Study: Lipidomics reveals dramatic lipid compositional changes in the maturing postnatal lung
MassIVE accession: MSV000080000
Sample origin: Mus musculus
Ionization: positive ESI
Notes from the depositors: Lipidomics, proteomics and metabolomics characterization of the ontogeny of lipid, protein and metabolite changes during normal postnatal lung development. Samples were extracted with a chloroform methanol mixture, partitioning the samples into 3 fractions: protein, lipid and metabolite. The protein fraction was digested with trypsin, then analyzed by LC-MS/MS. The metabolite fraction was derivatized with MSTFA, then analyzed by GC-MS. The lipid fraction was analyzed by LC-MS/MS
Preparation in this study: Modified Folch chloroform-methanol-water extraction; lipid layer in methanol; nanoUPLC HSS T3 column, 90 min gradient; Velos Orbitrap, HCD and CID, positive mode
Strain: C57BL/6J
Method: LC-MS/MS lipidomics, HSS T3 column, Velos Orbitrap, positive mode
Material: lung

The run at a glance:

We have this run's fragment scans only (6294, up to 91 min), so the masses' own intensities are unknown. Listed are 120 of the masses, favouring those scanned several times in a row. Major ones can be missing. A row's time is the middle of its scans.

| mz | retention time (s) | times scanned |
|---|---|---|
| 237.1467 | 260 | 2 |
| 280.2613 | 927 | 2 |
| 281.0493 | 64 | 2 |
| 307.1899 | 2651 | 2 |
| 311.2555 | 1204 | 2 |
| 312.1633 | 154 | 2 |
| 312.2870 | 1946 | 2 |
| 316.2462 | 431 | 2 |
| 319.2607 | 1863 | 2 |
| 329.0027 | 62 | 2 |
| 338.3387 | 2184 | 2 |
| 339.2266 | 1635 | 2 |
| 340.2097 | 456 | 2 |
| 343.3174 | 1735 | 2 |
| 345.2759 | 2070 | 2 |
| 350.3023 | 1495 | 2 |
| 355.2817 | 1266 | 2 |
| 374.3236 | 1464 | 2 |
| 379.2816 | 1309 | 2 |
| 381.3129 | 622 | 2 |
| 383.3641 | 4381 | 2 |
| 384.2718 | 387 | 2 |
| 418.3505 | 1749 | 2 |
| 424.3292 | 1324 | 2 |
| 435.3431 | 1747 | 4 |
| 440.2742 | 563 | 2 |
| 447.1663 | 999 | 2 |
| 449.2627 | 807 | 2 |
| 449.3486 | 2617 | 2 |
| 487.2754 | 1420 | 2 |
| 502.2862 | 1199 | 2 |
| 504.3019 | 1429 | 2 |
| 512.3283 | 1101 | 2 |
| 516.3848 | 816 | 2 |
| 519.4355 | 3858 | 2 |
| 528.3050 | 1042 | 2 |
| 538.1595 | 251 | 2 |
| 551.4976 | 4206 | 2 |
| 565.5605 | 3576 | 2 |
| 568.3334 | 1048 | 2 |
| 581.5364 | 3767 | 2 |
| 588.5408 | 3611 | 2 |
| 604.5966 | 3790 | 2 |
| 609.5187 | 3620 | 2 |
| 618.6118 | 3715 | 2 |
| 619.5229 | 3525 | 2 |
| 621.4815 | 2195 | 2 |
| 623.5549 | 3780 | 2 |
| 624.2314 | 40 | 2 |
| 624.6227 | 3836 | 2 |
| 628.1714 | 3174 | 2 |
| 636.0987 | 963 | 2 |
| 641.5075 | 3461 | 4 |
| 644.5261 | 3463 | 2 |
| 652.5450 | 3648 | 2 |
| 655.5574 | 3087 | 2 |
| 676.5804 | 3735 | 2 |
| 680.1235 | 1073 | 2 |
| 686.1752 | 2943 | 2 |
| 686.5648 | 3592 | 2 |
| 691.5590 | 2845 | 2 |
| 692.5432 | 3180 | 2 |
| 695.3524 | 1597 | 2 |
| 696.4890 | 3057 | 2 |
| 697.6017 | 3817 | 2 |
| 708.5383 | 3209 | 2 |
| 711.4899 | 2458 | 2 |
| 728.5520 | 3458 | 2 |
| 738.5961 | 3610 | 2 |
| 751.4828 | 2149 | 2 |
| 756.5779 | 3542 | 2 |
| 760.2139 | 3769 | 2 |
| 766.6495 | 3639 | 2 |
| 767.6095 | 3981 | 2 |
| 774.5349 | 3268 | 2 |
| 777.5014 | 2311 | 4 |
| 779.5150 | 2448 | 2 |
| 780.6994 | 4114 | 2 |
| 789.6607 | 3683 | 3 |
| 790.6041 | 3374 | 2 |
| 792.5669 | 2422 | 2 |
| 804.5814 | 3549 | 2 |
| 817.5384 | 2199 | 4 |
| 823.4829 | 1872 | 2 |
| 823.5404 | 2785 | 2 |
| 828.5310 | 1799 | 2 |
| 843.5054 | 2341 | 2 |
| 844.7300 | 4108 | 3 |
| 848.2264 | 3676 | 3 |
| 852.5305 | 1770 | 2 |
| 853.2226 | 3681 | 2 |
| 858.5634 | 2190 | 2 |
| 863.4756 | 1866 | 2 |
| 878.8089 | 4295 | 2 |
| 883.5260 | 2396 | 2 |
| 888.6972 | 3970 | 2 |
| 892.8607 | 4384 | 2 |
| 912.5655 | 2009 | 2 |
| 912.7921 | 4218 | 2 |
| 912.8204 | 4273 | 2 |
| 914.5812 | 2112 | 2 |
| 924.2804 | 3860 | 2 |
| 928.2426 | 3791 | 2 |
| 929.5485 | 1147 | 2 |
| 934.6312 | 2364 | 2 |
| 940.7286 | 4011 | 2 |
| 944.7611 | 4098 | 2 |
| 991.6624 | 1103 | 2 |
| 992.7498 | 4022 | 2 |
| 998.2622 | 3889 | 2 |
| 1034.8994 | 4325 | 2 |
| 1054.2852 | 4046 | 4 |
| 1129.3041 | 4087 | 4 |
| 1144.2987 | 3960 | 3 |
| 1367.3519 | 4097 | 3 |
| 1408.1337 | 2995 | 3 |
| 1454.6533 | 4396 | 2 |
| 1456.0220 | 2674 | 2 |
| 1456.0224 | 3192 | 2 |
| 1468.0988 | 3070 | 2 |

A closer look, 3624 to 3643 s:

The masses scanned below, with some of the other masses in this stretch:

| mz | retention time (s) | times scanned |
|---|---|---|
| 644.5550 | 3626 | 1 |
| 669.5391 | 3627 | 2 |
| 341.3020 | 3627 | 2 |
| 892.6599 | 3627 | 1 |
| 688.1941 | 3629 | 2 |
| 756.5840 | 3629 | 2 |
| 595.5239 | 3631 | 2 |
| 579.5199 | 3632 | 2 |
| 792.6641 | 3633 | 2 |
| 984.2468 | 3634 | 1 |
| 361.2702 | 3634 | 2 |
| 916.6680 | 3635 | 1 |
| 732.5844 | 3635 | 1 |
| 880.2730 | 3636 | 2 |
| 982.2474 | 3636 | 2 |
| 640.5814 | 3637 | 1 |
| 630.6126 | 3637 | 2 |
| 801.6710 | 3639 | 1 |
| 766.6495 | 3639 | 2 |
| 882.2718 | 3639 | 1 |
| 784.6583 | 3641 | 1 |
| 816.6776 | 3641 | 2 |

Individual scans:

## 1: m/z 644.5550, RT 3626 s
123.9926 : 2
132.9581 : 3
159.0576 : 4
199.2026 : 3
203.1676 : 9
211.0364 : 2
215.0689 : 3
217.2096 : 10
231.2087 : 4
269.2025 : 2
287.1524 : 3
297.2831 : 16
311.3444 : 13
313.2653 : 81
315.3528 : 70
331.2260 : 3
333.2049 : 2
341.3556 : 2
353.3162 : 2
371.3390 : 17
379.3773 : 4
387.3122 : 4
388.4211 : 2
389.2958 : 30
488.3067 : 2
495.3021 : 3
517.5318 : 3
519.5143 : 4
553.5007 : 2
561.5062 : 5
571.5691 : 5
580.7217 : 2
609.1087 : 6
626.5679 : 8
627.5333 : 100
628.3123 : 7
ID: Ion formula probably C41H74NO4+. Much of the strong signal is not assigned to this ion.

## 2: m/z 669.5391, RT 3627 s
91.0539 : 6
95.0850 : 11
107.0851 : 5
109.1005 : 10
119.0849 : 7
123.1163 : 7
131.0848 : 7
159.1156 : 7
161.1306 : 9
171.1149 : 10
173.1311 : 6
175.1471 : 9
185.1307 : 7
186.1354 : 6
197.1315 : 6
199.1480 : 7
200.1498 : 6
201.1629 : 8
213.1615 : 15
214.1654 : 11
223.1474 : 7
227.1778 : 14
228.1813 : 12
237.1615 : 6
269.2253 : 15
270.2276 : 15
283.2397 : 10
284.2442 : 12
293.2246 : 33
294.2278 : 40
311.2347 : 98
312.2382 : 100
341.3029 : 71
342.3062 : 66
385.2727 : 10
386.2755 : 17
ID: Ion formula C43H73O5+; adduct and structure open. Much of the strong signal is not assigned to this ion.

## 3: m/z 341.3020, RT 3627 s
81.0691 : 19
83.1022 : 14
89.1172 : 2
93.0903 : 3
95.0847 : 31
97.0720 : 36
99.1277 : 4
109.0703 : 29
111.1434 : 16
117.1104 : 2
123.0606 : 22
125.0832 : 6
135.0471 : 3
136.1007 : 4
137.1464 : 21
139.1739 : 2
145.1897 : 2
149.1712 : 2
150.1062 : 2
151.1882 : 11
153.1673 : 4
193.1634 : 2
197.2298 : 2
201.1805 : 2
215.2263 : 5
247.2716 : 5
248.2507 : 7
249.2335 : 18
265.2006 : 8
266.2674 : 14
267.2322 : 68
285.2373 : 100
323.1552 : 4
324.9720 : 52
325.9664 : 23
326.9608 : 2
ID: Ion formula probably C21H41O3+. Much of the strong signal is not assigned to this ion.

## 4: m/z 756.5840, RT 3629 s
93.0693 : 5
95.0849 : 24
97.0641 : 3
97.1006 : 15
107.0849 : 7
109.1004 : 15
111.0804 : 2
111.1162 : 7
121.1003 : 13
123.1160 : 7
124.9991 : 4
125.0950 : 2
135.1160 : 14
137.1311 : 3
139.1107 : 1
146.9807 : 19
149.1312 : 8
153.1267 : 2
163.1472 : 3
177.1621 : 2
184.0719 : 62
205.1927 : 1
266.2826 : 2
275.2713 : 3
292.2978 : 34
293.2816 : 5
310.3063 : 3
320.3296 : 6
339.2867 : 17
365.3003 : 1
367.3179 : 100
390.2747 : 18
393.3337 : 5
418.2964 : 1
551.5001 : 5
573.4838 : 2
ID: Ion formula C43H83NO7P+; adduct and structure open. (p = 0.99). Likely class: Glycerophospholipids.
Fragment ions: m/z 93.0693 C7H9+; m/z 95.0849 C7H11+; m/z 97.1006 C7H13+; m/z 107.0849 C8H11+; m/z 109.1004 C8H13+; m/z 111.1162 C8H15+; m/z 121.1003 C9H13+; m/z 123.1160 C9H15+; m/z 135.1160 C10H15+; m/z 149.1312 C11H17+; m/z 184.0719 C5H15NO4P+; m/z 292.2978 C20H38N+; m/z 293.2816 C20H37O+; m/z 320.3296 C22H42N+; m/z 339.2867 C21H39O3+; m/z 367.3179 C23H43O3+; m/z 390.2747 C20H41NO4P+; m/z 393.3337 C25H45O3+; m/z 551.5001 C35H67O4+

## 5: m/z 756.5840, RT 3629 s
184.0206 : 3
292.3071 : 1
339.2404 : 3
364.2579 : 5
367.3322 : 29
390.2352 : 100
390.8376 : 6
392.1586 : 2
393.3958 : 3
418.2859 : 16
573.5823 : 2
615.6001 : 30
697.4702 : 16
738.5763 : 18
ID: Ion formula C43H83NO7P+; adduct and structure open. This scan alone may not settle the call.

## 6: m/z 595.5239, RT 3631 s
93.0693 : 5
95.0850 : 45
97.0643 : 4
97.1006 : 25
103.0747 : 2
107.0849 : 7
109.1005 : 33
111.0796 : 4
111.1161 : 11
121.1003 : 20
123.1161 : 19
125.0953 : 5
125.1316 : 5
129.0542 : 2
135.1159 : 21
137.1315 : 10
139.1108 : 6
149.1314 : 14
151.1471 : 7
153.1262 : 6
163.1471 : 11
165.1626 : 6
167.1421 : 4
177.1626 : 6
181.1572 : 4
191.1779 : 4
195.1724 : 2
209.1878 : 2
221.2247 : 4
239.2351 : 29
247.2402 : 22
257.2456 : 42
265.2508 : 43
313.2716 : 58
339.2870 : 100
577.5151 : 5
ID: C37H71O5+; most likely C37H70O5 as [M+H]+. No structure assigned. (p = 1.00). Likely class: Glycerolipids.
Fragment ions: m/z 93.0693 C7H9+; m/z 95.0850 C7H11+; m/z 97.1006 C7H13+; m/z 107.0849 C8H11+; m/z 109.1005 C8H13+; m/z 111.0796 C7H11O+; m/z 111.1161 C8H15+; m/z 121.1003 C9H13+; m/z 123.1161 C9H15+; m/z 125.0953 C8H13O+; m/z 125.1316 C9H17+; m/z 135.1159 C10H15+; m/z 137.1315 C10H17+; m/z 139.1108 C9H15O+; m/z 149.1314 C11H17+; m/z 151.1471 C11H19+; m/z 153.1262 C10H17O+; m/z 163.1471 C12H19+; m/z 165.1626 C12H21+; m/z 177.1626 C13H21+; m/z 239.2351 C16H31O+; m/z 247.2402 C18H31+; m/z 257.2456 C16H33O2+; m/z 265.2508 C18H33O+; m/z 313.2716 C19H37O3+; m/z 339.2870 C21H39O3+; m/z 577.5151 C37H69O4+ (H2O lost)

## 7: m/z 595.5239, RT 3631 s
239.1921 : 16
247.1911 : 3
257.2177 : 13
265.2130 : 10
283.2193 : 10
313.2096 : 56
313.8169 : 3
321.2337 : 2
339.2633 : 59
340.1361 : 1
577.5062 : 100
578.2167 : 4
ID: Ion formula C37H71O5+; adduct and structure open. This scan alone may not settle the call. Much of the strong signal is not assigned to this ion.

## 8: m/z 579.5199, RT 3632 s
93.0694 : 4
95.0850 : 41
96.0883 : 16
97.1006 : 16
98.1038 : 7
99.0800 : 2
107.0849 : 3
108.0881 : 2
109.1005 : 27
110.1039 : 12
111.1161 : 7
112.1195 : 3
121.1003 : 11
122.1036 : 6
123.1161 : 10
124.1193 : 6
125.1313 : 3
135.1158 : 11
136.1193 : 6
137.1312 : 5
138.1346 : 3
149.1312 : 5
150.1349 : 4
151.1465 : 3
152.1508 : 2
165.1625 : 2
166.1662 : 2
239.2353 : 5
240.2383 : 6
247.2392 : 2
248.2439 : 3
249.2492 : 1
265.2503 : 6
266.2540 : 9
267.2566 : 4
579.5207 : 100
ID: Low-mass fragments fit 151.1465 C11H19+, 149.1312 C11H17+, 137.1312 C10H17+, 135.1158 C10H15+, 125.1313 C9H17+, 123.1161 C9H15+, 121.1003 C9H13+, 111.1161 C8H15+, 109.1005 C8H13+, 107.0849 C8H11+, 97.1006 C7H13+, 95.0850 C7H11+, 93.0694 C7H9+.

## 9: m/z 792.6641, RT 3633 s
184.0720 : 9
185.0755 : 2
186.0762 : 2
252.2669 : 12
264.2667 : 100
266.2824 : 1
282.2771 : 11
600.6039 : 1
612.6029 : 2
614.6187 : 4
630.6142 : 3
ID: Probably HexCer 42:2;O2, C48H91NO8, as [M+H-H2O]+. (p = 0.82).
Fragment ions: m/z 252.2669 C17H34N+; m/z 264.2667 C18H34N+; m/z 282.2771 C18H36NO+; m/z 614.6187 C42H80NO+

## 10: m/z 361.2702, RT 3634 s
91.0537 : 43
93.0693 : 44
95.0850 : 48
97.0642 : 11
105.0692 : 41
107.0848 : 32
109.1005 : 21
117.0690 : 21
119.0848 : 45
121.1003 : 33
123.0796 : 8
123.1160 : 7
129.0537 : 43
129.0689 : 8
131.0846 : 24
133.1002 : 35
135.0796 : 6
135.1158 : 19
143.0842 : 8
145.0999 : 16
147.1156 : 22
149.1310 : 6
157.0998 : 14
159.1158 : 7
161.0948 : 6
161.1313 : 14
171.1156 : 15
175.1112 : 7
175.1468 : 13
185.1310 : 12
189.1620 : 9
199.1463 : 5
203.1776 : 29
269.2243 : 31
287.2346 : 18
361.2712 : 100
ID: Ion formula C23H37O3+; adduct and structure open. (p = 1.00).
Fragment ions: m/z 91.0537 C7H7+; m/z 93.0693 C7H9+; m/z 95.0850 C7H11+; m/z 97.0642 C6H9O+; m/z 105.0692 C8H9+; m/z 107.0848 C8H11+; m/z 109.1005 C8H13+; m/z 117.0690 C9H9+; m/z 119.0848 C9H11+; m/z 121.1003 C9H13+; m/z 123.0796 C8H11O+; m/z 123.1160 C9H15+; m/z 129.0537 C6H9O3+; m/z 129.0689 C10H9+; m/z 131.0846 C10H11+; m/z 133.1002 C10H13+; m/z 135.0796 C9H11O+; m/z 135.1158 C10H15+; m/z 143.0842 C11H11+; m/z 145.0999 C11H13+; m/z 147.1156 C11H15+; m/z 149.1310 C11H17+; m/z 157.0998 C12H13+; m/z 159.1158 C12H15+; m/z 161.0948 C11H13O+; m/z 161.1313 C12H17+; m/z 171.1156 C13H15+; m/z 175.1112 C12H15O+; m/z 175.1468 C13H19+; m/z 185.1310 C14H17+; m/z 189.1620 C14H21+; m/z 199.1463 C15H19+; m/z 203.1776 C15H23+; m/z 269.2243 C20H29+ (C3H8O3 lost); m/z 287.2346 C20H31O+ (C3H6O2 lost); m/z 361.2712 precursor

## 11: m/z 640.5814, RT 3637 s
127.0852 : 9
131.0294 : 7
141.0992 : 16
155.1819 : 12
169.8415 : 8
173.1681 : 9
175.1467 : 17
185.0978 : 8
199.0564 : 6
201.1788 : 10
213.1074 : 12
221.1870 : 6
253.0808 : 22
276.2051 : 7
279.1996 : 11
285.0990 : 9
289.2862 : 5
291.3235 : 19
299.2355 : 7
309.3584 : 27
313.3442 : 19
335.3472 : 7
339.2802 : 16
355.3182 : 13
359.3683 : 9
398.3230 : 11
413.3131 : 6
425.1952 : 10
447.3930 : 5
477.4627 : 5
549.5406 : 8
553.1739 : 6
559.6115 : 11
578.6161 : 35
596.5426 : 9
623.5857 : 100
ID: Ion formula probably C39H78NO5+.

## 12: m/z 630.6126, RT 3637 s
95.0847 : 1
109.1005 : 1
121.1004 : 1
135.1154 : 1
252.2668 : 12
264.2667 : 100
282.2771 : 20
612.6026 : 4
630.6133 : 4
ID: Fragments are those of a ceramide. Mass fits Cer 18:1;O2/24:1, C42H81NO3, as [M+H-H2O]+.
Fragment ions: m/z 252.2668 C17H34N+; m/z 264.2667 C18H34N+; m/z 282.2771 C18H36NO+; m/z 630.6133 precursor

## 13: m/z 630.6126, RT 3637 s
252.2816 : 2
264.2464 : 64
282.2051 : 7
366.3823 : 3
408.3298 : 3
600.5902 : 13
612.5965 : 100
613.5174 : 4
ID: Reads as inorganic or metal-containing ion. (p = 0.80)

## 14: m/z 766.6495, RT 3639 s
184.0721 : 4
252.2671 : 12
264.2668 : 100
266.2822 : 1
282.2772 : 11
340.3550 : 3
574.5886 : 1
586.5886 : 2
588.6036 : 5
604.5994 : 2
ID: C46H88NO7+; most likely C46H89NO8 as [M+H-H2O]+. No structure assigned. (p = 0.99). Likely class: Sphingolipids.
Fragment ions: m/z 252.2671 C17H34N+; m/z 264.2668 C18H34N+; m/z 282.2772 C18H36NO+; m/z 588.6036 C40H78NO+

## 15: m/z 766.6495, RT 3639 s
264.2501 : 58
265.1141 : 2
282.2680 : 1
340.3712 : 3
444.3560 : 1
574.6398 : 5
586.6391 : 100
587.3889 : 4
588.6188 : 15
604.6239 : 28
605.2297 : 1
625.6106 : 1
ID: C46H88NO7+; most likely C46H89NO8 as [M+H-H2O]+. No structure assigned. This scan alone may not settle the call. (p = 0.92)

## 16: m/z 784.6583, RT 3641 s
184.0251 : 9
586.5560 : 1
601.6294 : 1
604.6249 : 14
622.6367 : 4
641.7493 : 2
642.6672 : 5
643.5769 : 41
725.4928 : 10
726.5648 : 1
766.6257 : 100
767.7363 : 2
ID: Ion formula probably C46H90NO8+. This scan alone may not settle the call. (p = 0.70).
Fragment ions: m/z 766.6257 C46H86O8+•

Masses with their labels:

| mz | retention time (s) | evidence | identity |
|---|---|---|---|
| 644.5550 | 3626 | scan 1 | tentatively C41H74NO4+ (the spectrum may be mixed) |
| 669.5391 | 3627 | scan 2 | probably C43H73O5+ (the spectrum may be mixed) |
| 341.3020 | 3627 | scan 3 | tentatively C21H41O3+ (the spectrum may be mixed) |
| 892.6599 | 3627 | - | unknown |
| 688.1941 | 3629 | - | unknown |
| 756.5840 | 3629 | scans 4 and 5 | C43H83NO7P+ |
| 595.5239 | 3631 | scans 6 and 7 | probably C37H70O5 [M+H]+ |
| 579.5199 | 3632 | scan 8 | unknown |
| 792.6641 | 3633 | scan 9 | likely HexCer 42:2;O2, C48H91NO8 [M+H-H2O]+ |
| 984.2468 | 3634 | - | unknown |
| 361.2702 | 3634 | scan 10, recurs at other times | C23H37O3+ (perhaps background, or a peak's tail) |
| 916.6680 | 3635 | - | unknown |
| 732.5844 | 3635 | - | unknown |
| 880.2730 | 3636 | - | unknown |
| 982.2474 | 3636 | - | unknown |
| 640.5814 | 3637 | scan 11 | tentatively C39H78NO5+ |
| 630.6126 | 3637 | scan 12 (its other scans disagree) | Cer 18:1;O2/24:1, C42H81NO3 [M+H-H2O]+ |
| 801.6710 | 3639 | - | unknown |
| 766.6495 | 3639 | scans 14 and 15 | probably C46H89NO8 [M+H-H2O]+ |
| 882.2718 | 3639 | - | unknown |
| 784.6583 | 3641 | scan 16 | tentatively C46H90NO8+ |
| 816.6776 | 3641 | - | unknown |